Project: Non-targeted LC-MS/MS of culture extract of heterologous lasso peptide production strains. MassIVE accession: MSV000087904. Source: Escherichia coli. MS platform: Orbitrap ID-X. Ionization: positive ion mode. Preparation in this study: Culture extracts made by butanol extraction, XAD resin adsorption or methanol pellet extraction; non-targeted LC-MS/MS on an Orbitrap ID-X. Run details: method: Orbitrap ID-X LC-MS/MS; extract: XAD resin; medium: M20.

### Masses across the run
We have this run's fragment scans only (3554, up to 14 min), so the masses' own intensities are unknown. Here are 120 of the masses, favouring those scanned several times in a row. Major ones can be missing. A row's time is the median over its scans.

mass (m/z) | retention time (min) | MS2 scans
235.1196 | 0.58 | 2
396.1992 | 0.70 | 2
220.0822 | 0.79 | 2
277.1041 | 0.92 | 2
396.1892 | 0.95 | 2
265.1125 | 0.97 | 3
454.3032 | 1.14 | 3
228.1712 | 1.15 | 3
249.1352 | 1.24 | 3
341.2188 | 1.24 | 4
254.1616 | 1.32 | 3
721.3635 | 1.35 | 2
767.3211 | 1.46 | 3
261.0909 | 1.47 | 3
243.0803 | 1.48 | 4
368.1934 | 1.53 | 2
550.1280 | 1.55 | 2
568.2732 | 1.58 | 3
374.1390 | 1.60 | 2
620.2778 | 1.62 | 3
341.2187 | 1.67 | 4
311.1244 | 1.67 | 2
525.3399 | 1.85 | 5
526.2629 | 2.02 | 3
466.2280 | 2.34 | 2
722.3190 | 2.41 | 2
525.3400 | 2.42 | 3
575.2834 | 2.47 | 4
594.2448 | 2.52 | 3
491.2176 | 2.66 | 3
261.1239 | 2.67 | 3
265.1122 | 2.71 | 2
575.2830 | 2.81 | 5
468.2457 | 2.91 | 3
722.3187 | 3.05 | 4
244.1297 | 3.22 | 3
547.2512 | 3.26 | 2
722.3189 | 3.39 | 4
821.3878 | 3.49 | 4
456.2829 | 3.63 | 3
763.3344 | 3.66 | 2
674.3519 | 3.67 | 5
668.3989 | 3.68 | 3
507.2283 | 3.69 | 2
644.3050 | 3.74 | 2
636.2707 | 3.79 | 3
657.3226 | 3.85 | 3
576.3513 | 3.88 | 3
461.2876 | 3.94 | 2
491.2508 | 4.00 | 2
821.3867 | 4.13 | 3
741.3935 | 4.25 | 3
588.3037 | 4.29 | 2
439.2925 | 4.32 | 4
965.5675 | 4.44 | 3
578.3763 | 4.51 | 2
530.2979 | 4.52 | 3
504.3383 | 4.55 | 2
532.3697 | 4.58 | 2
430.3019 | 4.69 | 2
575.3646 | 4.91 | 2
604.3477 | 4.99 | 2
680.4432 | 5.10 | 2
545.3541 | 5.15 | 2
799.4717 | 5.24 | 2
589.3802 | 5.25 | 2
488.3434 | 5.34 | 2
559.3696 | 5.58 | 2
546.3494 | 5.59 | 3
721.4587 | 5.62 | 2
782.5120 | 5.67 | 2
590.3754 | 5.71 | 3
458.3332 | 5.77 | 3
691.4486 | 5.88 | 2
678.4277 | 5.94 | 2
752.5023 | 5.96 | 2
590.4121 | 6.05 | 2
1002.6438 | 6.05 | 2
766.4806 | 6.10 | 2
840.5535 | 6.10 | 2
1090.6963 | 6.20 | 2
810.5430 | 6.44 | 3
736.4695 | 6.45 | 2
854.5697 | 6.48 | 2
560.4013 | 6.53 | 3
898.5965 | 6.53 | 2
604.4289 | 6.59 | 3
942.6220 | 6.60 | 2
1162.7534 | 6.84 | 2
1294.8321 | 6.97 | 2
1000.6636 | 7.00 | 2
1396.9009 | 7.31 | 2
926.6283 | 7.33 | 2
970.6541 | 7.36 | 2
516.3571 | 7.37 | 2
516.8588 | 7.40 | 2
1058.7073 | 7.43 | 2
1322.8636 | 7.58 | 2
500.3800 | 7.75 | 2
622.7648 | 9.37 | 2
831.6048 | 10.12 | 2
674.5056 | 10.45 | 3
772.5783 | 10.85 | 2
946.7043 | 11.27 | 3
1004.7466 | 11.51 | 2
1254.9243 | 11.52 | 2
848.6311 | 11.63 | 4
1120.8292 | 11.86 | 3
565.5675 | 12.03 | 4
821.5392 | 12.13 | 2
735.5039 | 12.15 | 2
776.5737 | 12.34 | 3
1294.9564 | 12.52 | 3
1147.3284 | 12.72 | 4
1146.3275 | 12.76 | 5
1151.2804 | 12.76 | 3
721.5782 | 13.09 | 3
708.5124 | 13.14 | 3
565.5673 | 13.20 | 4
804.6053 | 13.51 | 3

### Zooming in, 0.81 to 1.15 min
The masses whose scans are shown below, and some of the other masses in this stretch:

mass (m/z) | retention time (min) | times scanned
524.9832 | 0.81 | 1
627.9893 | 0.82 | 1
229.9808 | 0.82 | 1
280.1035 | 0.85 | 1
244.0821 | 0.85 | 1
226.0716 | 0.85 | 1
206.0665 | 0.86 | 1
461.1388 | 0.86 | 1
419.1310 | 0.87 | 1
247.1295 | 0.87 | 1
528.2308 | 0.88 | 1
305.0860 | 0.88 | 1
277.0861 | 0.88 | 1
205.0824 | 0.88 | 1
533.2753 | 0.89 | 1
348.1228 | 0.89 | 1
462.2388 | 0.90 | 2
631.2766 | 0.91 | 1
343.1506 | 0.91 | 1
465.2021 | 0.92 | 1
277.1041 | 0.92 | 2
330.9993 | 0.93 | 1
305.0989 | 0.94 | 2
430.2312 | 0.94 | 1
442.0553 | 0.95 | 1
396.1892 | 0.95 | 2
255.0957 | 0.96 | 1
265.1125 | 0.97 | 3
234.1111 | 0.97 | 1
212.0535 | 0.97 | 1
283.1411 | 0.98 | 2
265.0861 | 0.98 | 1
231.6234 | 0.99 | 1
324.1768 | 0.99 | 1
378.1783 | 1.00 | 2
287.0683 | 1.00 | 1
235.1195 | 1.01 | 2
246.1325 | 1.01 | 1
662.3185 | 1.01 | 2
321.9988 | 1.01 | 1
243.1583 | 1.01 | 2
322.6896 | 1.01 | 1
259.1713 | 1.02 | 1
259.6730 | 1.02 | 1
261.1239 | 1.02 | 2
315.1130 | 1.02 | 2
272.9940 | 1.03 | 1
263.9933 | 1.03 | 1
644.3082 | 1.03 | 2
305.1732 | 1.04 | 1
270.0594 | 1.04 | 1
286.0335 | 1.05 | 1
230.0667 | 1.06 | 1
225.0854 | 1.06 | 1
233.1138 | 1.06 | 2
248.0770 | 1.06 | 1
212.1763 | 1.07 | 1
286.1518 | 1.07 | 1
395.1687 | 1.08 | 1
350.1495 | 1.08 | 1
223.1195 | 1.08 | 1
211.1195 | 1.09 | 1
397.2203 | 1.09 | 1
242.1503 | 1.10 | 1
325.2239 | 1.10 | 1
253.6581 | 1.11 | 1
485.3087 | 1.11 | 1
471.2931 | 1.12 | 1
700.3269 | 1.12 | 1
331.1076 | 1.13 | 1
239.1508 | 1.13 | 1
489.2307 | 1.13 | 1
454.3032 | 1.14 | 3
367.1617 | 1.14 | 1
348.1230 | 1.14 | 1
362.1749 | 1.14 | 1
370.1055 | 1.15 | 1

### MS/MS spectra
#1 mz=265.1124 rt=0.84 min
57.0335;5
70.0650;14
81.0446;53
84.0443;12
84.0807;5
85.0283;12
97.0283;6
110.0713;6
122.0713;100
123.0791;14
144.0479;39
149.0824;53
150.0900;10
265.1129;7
Ion formula C12H17N4OS+; adduct and structure open. Class: Diazines.
Peak formulas, by exact mass:
57.0335 C3H5O+
70.0650 C4H8N+
81.0446 C4H5N2+
84.0443 C4H6NO+
84.0807 C5H10N+
110.0713 C5H8N3+
122.0713 C6H8N3+
123.0791 C6H9N3+•
144.0479 C6H10NOS+
149.0824 C7H9N4+
265.1129 precursor

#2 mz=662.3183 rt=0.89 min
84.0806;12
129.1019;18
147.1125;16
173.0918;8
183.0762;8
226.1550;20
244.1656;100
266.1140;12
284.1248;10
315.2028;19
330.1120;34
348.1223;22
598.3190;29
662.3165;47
Likely formula C27H47N7O10S ([M+H]+, ion C27H48N7O10S+). Class: Polypeptides.
Chance of each structure for C27H47N7O10S [M+H]+:
CC(NC(=O)C(N)CCC(=O)O)C(=O)NC(CCS(C)=O)C(=O)NC(C)C(=O)N1CCCC1C(=O)NC(CCCCN)C(=O)O (in silico): 17%
other: 83%
Peak formulas, by exact mass:
84.0806 C5H10N+
129.1019 C6H13N2O+
147.1125 C6H15N2O2+
173.0918 C7H13N2O3+
183.0762 C8H11N2O3+
226.1550 C11H20N3O2+
244.1656 C11H22N3O3+
266.1140 C12H16N3O4+
315.2028 C14H27N4O4+
598.3190 C26H44N7O9+
662.3165 precursor

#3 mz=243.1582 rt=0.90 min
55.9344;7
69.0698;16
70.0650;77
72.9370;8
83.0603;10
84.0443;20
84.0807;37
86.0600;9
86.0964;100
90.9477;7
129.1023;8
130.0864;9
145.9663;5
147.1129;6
Small ions: 86.0964 C5H12N+, 84.0807 C5H10N+, 83.0603 C4H7N2+, 70.0650 C4H8N+, 69.0698 C5H9+. Commonly read as 86.0964 (leucine or isoleucine immonium), 84.0807 (lysine or pipecolate immonium), 70.0650 (proline immonium), though other structures fit.

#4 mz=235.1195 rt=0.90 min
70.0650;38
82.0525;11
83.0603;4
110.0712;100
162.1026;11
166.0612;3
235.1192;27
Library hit: Cyclo(his-pro); C11H14N4O2; [M+H]+; C1(=O)NC(Cc2cnc[nH]2)C(=O)N2CCCC12.
Peak formulas, by exact mass:
70.0650 C4H8N+
83.0603 C4H7N2+
110.0712 C5H8N3+
162.1026 C9H12N3+
166.0612 C7H8N3O2+
235.1192 precursor

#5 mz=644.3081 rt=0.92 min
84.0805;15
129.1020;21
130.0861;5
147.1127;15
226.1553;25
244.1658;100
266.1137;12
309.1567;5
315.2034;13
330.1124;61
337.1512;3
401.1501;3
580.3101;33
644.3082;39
Appears at about the same time as scan 2, and together they fit one molecule, C27H47N7O10S, as [M+H]+ there and [M+H-H2O]+ here. The ion is then C27H46N7O9S+.
Peak formulas, by exact mass:
84.0805 C5H10N+
129.1020 C6H13N2O+
130.0861 C6H12NO2+
147.1127 C6H15N2O2+
226.1553 C11H20N3O2+
244.1658 C11H22N3O3+
266.1137 C12H16N3O4+
309.1567 C14H21N4O4+
315.2034 C14H27N4O4+
580.3101 C26H42N7O8+
644.3082 precursor

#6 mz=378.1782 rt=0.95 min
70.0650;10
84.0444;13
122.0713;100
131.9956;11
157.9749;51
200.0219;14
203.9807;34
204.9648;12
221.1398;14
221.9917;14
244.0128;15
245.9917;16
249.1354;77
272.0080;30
Losses from the precursor: C5H7NO3 to 249.1354. Small ions: 122.0713 C6H8N3+, 84.0444 C4H6NO+, 70.0650 C4H8N+.

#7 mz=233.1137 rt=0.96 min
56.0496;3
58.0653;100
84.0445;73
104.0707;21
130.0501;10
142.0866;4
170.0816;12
[M+H]+ of C9H16N2O5, probably gamma-Glutamyl-2-aminobutyric acid, CCC(NC(=O)CCC(N)C(=O)O)C(=O)O.
Chance of each structure for C9H16N2O5 [M+H]+:
gamma-Glutamyl-2-aminobutyric acid, CCC(NC(=O)CCC(N)C(=O)O)C(=O)O: 83%
other: 17%
Peak formulas, by exact mass:
58.0653 C3H8N+
84.0445 C4H6NO+
104.0707 C4H10NO2+
130.0501 C5H8NO3+
142.0866 C7H12NO2+
170.0816 C8H12NO3+

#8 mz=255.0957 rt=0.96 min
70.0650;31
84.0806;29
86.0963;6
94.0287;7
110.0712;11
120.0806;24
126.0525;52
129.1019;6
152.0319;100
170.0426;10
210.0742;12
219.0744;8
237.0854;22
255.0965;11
Likely formula C9H16N2O5 ([M+Na]+, ion C9H16N2NaO5+). Class: Carboxylic acids and derivatives.
Chance of each structure for C9H16N2O5 [M+Na]+:
gamma-Glutamyl-2-aminobutyric acid, CCC(NC(=O)CCC(N)C(=O)O)C(=O)O: 17%
other: 83%
Peak formulas, by exact mass:
70.0650 C4H8N+
84.0806 C5H10N+
86.0963 C5H12N+
94.0287 C5H4NO+
120.0806 C8H10N+
126.0525 C4H9NNaO2+
129.1019 C6H13N2O+
152.0319 C5H7NNaO3+
170.0426 C5H9NNaO4+
210.0742 C8H13NNaO4+
237.0854 C9H14N2NaO4+
255.0965 precursor

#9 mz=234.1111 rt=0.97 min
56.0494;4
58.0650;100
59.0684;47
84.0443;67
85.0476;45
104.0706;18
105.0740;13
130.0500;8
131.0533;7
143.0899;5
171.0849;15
Small ions: 130.0500 C5H8NO3+, 104.0706 C4H10NO2+, 84.0443 C4H6NO+, 58.0650 C3H8N+. Commonly read as 84.0443 (glutamate or glutamine fragment), though other structures fit.

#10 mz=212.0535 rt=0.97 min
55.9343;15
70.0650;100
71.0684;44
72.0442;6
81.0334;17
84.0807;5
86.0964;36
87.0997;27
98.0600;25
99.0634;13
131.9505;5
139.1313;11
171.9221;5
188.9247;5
Small ions: 98.0600 C5H8NO+, 84.0807 C5H10N+, 81.0334 C5H5O+, 72.0442 C3H6NO+, 70.0650 C4H8N+. Commonly read as 70.0650 (proline immonium), though other structures fit.

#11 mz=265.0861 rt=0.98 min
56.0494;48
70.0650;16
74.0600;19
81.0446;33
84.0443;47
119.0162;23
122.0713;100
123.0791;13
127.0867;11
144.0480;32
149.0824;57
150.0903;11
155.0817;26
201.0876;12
Best ion formula, uncertain: C9H17N2O5S+. Class: Carboxylic acids and derivatives. A better scan would help confirm this.
Peak formulas, by exact mass:
56.0494 C3H6N+
70.0650 C4H8N+
74.0600 C3H8NO+
81.0446 C4H5N2+
84.0443 C4H6NO+
119.0162 C4H7O2S+
127.0867 C6H11N2O+
144.0480 C6H10NOS+
155.0817 C7H11N2O2+
201.0876 C8H13N2O4+

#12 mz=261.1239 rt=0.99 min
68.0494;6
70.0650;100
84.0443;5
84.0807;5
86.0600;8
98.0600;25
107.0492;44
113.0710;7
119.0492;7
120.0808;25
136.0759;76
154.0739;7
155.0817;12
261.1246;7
[M+H]+, C14H16N2O3, C1CCN2C(=O)C(Cc3ccc(O)cc3)N=C(O)C12, cyclo(tyrosyl-prolyl) [level 2].
Peak formulas, by exact mass:
70.0650 C4H8N+ pyrrolinium (proline/pyrrolidine immonium)
98.0600 C5H8NO+
107.0492 C7H7O+ hydroxybenzyl
113.0710 C5H9N2O+
119.0492 C8H7O+
136.0759 C8H10NO+ tyrosine immonium
155.0817 C7H11N2O2+ (*C1N=C(O)C2CCCN2C1=O)
261.1246 precursor

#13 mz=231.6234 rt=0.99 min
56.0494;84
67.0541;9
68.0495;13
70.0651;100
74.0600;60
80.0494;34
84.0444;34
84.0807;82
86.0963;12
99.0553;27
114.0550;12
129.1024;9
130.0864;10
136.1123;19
Unknown.

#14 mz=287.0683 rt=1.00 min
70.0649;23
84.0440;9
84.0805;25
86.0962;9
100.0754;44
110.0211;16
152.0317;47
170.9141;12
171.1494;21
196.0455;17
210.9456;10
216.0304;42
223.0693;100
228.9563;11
Best ion formula, uncertain: C9H16N2NaO5S+. Another ion of the same compound would help confirm this.
Peak formulas, by exact mass:
70.0649 C4H8N+
84.0440 C4H6NO+
84.0805 C5H10N+
86.0962 C5H12N+
100.0754 C5H10NO+
110.0211 C3H5NNaO2+
152.0317 C5H7NNaO3+
216.0304 C6H11NNaO4S+
223.0693 C8H12N2NaO4+

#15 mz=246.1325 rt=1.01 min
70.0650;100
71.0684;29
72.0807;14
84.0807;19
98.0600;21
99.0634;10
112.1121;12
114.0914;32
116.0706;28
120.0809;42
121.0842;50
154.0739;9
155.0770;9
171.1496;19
Best ion formula, uncertain: C14H17N2O2+. The selected precursor is its M+1 isotope peak.

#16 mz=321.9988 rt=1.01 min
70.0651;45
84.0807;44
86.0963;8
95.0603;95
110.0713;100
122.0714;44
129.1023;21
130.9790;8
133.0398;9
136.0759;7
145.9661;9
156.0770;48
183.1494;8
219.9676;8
Small ions: 110.0713 C5H8N3+, 95.0603 C5H7N2+, 86.0963 C5H12N+, 84.0807 C5H10N+, 70.0651 C4H8N+. Commonly read as 110.0713 (histidine immonium), 84.0807 (lysine or pipecolate immonium), 70.0651 (proline immonium), though other structures fit.

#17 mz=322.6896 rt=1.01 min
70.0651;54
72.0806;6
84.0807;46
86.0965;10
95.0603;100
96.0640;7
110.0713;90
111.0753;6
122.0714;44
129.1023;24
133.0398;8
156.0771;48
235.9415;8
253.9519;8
Small ions: 122.0714 C6H8N3+, 110.0713 C5H8N3+, 95.0603 C5H7N2+, 86.0965 C5H12N+, 84.0807 C5H10N+, 72.0806 C4H10N+, 70.0651 C4H8N+. Commonly read as 110.0713 (histidine immonium), 84.0807 (lysine or pipecolate immonium), 70.0651 (proline immonium), though other structures fit.

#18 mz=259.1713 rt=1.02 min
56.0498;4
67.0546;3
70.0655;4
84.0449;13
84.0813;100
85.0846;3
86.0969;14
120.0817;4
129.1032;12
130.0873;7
Not annotated.

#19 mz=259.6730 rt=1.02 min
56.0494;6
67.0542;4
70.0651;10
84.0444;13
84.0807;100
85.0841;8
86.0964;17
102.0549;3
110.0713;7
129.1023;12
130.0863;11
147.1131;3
Small ions: 56.0494 C3H6N+.

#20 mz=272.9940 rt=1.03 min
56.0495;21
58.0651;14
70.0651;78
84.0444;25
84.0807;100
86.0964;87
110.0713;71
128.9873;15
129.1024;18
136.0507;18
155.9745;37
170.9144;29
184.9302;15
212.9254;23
Small ions: 70.0651 C4H8N+, 58.0651 C3H8N+, 56.0495 C3H6N+. Commonly read as 70.0651 (proline immonium), though other structures fit.

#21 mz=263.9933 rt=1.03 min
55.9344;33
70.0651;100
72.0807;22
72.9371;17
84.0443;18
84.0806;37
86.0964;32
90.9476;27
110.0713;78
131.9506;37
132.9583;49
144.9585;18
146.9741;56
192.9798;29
Likely inorganic or metal-containing ion.

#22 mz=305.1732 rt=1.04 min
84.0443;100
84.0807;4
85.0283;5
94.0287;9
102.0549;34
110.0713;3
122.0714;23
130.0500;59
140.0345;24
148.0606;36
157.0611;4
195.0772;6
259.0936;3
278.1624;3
Small ions: 122.0714 C6H8N3+, 102.0549 C4H8NO2+, 94.0287 C5H4NO+, 84.0443 C4H6NO+. Commonly read as 84.0443 (glutamate or glutamine fragment), though other structures fit.

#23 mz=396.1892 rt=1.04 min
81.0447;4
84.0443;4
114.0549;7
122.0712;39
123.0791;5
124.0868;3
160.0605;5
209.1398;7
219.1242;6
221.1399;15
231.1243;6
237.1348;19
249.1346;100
Best ion formula, uncertain: C17H26N5O6+. Another ion of the same compound would help confirm this.
Peak formulas, by exact mass:
84.0443 C4H6NO+
114.0549 C5H8NO2+
122.0712 C6H8N3+
160.0605 C6H10NO4+
209.1398 C10H17N4O+
219.1242 C11H15N4O+
221.1399 C11H17N4O+
231.1243 C12H15N4O+
237.1348 C11H17N4O2+
249.1346 C12H17N4O2+

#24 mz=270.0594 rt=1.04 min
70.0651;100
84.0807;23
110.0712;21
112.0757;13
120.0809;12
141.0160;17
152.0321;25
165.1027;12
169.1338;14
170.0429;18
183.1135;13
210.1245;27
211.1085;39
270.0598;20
Best ion formula, uncertain: C9H13NNaO7+. Another ion of the same compound would help confirm this.
Peak formulas, by exact mass:
70.0651 C4H8N+
84.0807 C5H10N+
112.0757 C6H10NO+
141.0160 C4H6NaO4+
152.0321 C5H7NNaO3+
170.0429 C5H9NNaO4+
270.0598 precursor

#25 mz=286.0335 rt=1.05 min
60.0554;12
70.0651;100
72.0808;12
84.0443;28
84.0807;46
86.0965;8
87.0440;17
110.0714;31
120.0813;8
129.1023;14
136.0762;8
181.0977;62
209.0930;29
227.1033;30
Small ions: 110.0714 C5H8N3+, 87.0440 C4H7O2+, 84.0807 C5H10N+, 84.0443 C4H6NO+, 72.0808 C4H10N+, 70.0651 C4H8N+. Commonly read as 110.0714 (histidine immonium), 84.0807 (lysine or pipecolate immonium), 84.0443 (glutamate or glutamine fragment), though other structures fit.

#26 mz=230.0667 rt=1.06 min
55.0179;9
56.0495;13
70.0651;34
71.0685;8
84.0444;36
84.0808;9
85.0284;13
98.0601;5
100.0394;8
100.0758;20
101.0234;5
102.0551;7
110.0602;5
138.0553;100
Ion formula C9H12NO6+; adduct and structure open. Class: Carboxylic acids and derivatives.
Peak formulas, by exact mass:
55.0179 C3H3O+
56.0495 C3H6N+
70.0651 C4H8N+
84.0444 C4H6NO+
84.0808 C5H10N+
85.0284 C4H5O2+
98.0601 C5H8NO+
100.0394 C4H6NO2+
100.0758 C5H10NO+
101.0234 C4H5O3+
102.0551 C4H8NO2+
110.0602 C6H8NO+
138.0553 C7H8NO2+

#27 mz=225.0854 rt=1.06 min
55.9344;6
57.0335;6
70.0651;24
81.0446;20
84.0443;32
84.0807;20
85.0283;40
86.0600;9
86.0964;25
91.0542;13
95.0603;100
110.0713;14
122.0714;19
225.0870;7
Best ion formula, uncertain: C10H13N2O4+.
Peak formulas, by exact mass:
57.0335 C3H5O+
70.0651 C4H8N+
81.0446 C4H5N2+
84.0443 C4H6NO+
84.0807 C5H10N+
85.0283 C4H5O2+
86.0600 C4H8NO+
91.0542 C7H7+
95.0603 C5H7N2+
225.0870 precursor

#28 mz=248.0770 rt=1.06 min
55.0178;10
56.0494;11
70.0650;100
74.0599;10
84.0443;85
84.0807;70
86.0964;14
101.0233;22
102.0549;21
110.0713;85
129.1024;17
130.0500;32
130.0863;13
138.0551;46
[M+H]+ of C9H13NO7; a weak lead is N(2)-Succinylglutamate, O=C(O)CCC(=O)NC(CCC(=O)O)C(=O)O or something close to it.
Chance of each structure for C9H13NO7 [M+H]+:
N(2)-Succinylglutamate, O=C(O)CCC(=O)NC(CCC(=O)O)C(=O)O: 37%
other: 63%
Peak formulas, by exact mass:
55.0178 C3H3O+
56.0494 C3H6N+
70.0650 C4H8N+
74.0599 C3H8NO+
84.0443 C4H6NO+
84.0807 C5H10N+
86.0964 C5H12N+
101.0233 C4H5O3+
102.0549 C4H8NO2+
130.0500 C5H8NO3+
130.0863 C6H12NO2+
138.0551 C7H8NO2+

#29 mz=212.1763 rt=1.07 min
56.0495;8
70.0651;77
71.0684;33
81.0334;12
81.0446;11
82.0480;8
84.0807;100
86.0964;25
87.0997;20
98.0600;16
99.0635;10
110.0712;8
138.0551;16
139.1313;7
Best ion formula, uncertain: C11H22N3O+. Another ion of the same compound would help confirm this.
Peak formulas, by exact mass:
56.0495 C3H6N+
70.0651 C4H8N+
81.0334 C5H5O+
81.0446 C4H5N2+
84.0807 C5H10N+
86.0964 C5H12N+
98.0600 C5H8NO+
110.0712 C5H8N3+

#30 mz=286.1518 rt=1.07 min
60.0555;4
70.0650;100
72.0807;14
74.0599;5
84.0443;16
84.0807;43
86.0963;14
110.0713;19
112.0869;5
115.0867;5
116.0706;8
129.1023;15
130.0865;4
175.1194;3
Likely formula C11H19N5O4 ([M+H]+, ion C11H20N5O4+). Class: Carboxylic acids and derivatives. A better scan would help confirm this.
Chance of each structure for C11H19N5O4 [M+H]+:
NC(N)=NCCCC(NC(=O)C1CCC(=O)N1)C(=O)O: 14%
other: 86%
Peak formulas, by exact mass:
70.0650 C4H8N+
72.0807 C4H10N+
74.0599 C3H8NO+
84.0443 C4H6NO+
84.0807 C5H10N+
86.0963 C5H12N+
110.0713 C5H8N3+
112.0869 C5H10N3+
115.0867 C5H11N2O+
116.0706 C5H10NO2+
129.1023 C6H13N2O+

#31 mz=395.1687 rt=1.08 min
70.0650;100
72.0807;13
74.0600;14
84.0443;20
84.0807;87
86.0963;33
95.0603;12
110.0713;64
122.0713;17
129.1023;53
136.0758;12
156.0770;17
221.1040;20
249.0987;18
Tentative formulas, best first: C16H23N6O6+, score 0.14. Small ions: 156.0770 C6H10N3O2+, 136.0758 C8H10NO+, 129.1023 C6H13N2O+, 122.0713 C6H8N3+, 110.0713 C5H8N3+, 95.0603 C5H7N2+, 86.0963 C5H12N+, 84.0807 C5H10N+, 84.0443 C4H6NO+, 74.0600 C3H8NO+, 72.0807 C4H10N+, 70.0650 C4H8N+. Commonly read as 110.0713 (histidine immonium), 86.0963 (leucine or isoleucine immonium), 84.0807 (lysine or pipecolate immonium), though other structures fit.

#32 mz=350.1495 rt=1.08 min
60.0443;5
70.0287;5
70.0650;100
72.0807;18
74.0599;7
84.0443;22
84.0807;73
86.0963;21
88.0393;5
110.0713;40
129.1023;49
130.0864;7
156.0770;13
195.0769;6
Small ions: 156.0770 C6H10N3O2+, 130.0864 C6H12NO2+, 129.1023 C6H13N2O+, 110.0713 C5H8N3+, 88.0393 C3H6NO2+, 86.0963 C5H12N+, 84.0807 C5H10N+, 84.0443 C4H6NO+, 74.0599 C3H8NO+, 72.0807 C4H10N+, 70.0650 C4H8N+, 70.0287 C3H4NO+, 60.0443 C2H6NO+. Commonly read as 110.0713 (histidine immonium), 86.0963 (leucine or isoleucine immonium), 84.0807 (lysine or pipecolate immonium), though other structures fit.

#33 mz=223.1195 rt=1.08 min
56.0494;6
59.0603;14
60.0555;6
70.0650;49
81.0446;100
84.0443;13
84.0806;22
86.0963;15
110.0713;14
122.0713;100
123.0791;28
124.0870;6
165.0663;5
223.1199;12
Best ion formula, uncertain: C10H15N4O2+.
Peak formulas, by exact mass:
56.0494 C3H6N+
59.0603 C2H7N2+
70.0650 C4H8N+
81.0446 C4H5N2+
84.0443 C4H6NO+
84.0806 C5H10N+
86.0963 C5H12N+
110.0713 C5H8N3+
122.0713 C6H8N3+
123.0791 C6H9N3+•
124.0870 C6H10N3+
165.0663 C8H9N2O2+
223.1199 precursor

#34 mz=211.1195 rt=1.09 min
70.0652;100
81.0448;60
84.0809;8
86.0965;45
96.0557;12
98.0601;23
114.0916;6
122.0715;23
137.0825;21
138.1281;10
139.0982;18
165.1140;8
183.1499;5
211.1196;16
Likely formula C9H14N4O2 ([M+H]+, ion C9H15N4O2+).
Chance of each structure for C9H14N4O2 [M+H]+:
Cc1ncc(CNC(=O)C(C)O)c(N)n1 (in silico): 9%
Cc1ncc(CN(C=O)CCO)c(N)n1: 4%
other: 87%
Peak formulas, by exact mass:
70.0652 C4H8N+
81.0448 C4H5N2+
84.0809 C5H10N+
86.0965 C5H12N+
96.0557 C4H6N3+
98.0601 C5H8NO+
114.0916 C6H12NO+
122.0715 C6H8N3+
137.0825 C6H9N4+
139.0982 C6H11N4+
165.1140 C8H13N4+
211.1196 precursor

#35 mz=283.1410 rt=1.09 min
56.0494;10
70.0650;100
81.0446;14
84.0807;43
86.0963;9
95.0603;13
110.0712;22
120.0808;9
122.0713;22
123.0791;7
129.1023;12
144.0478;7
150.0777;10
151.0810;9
Best ion formula, uncertain: C12H19N4O4+. Another ion of the same compound would help confirm this.
Peak formulas, by exact mass:
56.0494 C3H6N+
70.0650 C4H8N+
81.0446 C4H5N2+
84.0807 C5H10N+
86.0963 C5H12N+
95.0603 C5H7N2+
110.0712 C5H8N3+
120.0808 C8H10N+
122.0713 C6H8N3+
129.1023 C6H13N2O+

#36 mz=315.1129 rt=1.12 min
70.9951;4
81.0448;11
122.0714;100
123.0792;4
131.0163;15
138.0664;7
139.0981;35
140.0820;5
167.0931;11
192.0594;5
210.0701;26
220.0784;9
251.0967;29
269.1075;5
Best ion formula, uncertain: C12H19N4O4S+.
Chance of each structure for C12H18N4O4S [M+H]+:
CC(=C(CCO)S(=O)O)N(C=O)Cc1cnc(C)nc1N: 12%
other: 88%
Peak formulas, by exact mass:
70.9951 C3H3S+
81.0448 C4H5N2+
122.0714 C6H8N3+
131.0163 C5H7O2S+
138.0664 C6H8N3O+
139.0981 C6H11N4+
140.0820 C6H10N3O+
167.0931 C7H11N4O+
192.0594 C9H10N3S+
210.0701 C9H12N3OS+
251.0967 C11H15N4OS+
269.1075 C11H17N4O2S+

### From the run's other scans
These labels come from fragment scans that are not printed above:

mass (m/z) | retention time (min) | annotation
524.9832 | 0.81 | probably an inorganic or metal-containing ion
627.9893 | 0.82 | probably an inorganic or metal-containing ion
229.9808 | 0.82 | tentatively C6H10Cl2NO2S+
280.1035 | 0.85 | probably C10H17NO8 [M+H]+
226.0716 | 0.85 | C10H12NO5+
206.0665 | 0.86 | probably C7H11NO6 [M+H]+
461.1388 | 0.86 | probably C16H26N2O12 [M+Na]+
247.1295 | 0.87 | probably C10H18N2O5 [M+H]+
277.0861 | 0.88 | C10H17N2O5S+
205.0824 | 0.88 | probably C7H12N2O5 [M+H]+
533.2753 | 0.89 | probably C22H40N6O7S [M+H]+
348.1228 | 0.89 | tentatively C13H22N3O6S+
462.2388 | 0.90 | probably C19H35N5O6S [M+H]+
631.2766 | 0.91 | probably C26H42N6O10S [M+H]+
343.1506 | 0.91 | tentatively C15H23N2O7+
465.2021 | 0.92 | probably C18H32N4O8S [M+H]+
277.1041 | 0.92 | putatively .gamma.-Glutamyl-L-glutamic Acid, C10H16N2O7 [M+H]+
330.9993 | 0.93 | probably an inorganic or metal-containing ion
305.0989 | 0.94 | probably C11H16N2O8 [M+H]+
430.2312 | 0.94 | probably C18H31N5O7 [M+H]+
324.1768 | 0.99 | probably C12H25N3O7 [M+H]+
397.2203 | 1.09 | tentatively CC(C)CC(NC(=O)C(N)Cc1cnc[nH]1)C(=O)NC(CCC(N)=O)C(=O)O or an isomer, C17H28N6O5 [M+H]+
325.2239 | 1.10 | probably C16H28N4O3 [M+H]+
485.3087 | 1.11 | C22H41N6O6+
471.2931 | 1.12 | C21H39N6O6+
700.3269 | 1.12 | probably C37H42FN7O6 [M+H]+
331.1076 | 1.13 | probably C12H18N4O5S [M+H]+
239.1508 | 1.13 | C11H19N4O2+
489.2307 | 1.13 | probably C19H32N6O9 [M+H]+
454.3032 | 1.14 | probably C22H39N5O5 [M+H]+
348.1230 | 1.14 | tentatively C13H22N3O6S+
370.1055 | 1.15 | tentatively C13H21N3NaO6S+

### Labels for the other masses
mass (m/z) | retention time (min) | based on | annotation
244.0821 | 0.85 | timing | probably [M+H-2H2O]+ of the molecule that gives 280.1035 (C10H17NO8)
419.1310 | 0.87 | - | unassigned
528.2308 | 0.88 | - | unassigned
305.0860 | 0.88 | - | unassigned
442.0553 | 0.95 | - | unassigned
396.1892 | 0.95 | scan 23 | tentatively C17H26N5O6+
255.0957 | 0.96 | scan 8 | probably C9H16N2O5 [M+Na]+
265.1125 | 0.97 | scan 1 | C12H17N4OS+
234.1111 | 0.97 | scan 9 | unassigned
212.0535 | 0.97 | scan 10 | unassigned
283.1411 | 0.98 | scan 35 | tentatively C12H19N4O4+
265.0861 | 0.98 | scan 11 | tentatively C9H17N2O5S+
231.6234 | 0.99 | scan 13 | unassigned
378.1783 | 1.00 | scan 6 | unassigned
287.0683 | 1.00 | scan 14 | tentatively C9H16N2NaO5S+
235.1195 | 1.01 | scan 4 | putatively Cyclo(his-pro), C11H14N4O2 [M+H]+
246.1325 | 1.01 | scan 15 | perhaps an isotope peak of C14H17N2O2+
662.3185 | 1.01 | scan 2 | probably C27H47N7O10S [M+H]+
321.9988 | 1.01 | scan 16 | unassigned
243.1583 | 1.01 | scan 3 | unassigned
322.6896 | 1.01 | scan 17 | unassigned
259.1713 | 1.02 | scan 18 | unassigned
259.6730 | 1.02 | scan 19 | unassigned
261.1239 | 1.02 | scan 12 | putatively cyclo(tyrosyl-prolyl), C14H16N2O3 [M+H]+
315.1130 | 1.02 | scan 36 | tentatively C12H19N4O4S+
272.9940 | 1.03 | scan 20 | unassigned
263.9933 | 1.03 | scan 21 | probably an inorganic or metal-containing ion
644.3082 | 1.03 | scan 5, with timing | probably [M+H-H2O]+ of the molecule that gives 662.3185 (C27H47N7O10S)
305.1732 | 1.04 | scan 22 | unassigned
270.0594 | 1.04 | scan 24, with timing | probably [M+Na]+ of the molecule that gives 248.0770 (tentatively N(2)-Succinylglutamate or an isomer)
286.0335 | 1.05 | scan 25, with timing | probably [M+K]+ of the molecule that gives 248.0770 (tentatively N(2)-Succinylglutamate or an isomer)
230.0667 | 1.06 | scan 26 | C9H12NO6+
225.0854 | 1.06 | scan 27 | tentatively C10H13N2O4+
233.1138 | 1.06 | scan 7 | likely gamma-Glutamyl-2-aminobutyric acid, C9H16N2O5 [M+H]+
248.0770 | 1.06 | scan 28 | tentatively N(2)-Succinylglutamate or an isomer, C9H13NO7 [M+H]+
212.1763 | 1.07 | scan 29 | tentatively C11H22N3O+
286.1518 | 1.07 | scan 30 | probably C11H19N5O4 [M+H]+
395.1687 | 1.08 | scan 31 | unassigned
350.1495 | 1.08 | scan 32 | unassigned
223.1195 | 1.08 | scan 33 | tentatively C10H15N4O2+
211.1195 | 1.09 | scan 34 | probably C9H14N4O2 [M+H]+
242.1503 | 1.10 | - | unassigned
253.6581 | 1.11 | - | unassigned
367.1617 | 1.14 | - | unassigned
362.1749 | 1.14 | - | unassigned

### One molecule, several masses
- At 0.85 min, 2 masses probably come from one molecule, C10H17NO8: 280.1035 [M+H]+ and 244.0821 [M+H-2H2O]+.
- At 1.01 min, 2 masses probably come from one molecule, C27H47N7O10S: 662.3185 [M+H]+ and 644.3082 [M+H-H2O]+.
- At 1.06 min, 3 masses probably come from one molecule, tentatively N(2)-Succinylglutamate or an isomer (C9H13NO7): 248.0770 [M+H]+, 270.0594 [M+Na]+ and 286.0335 [M+K]+.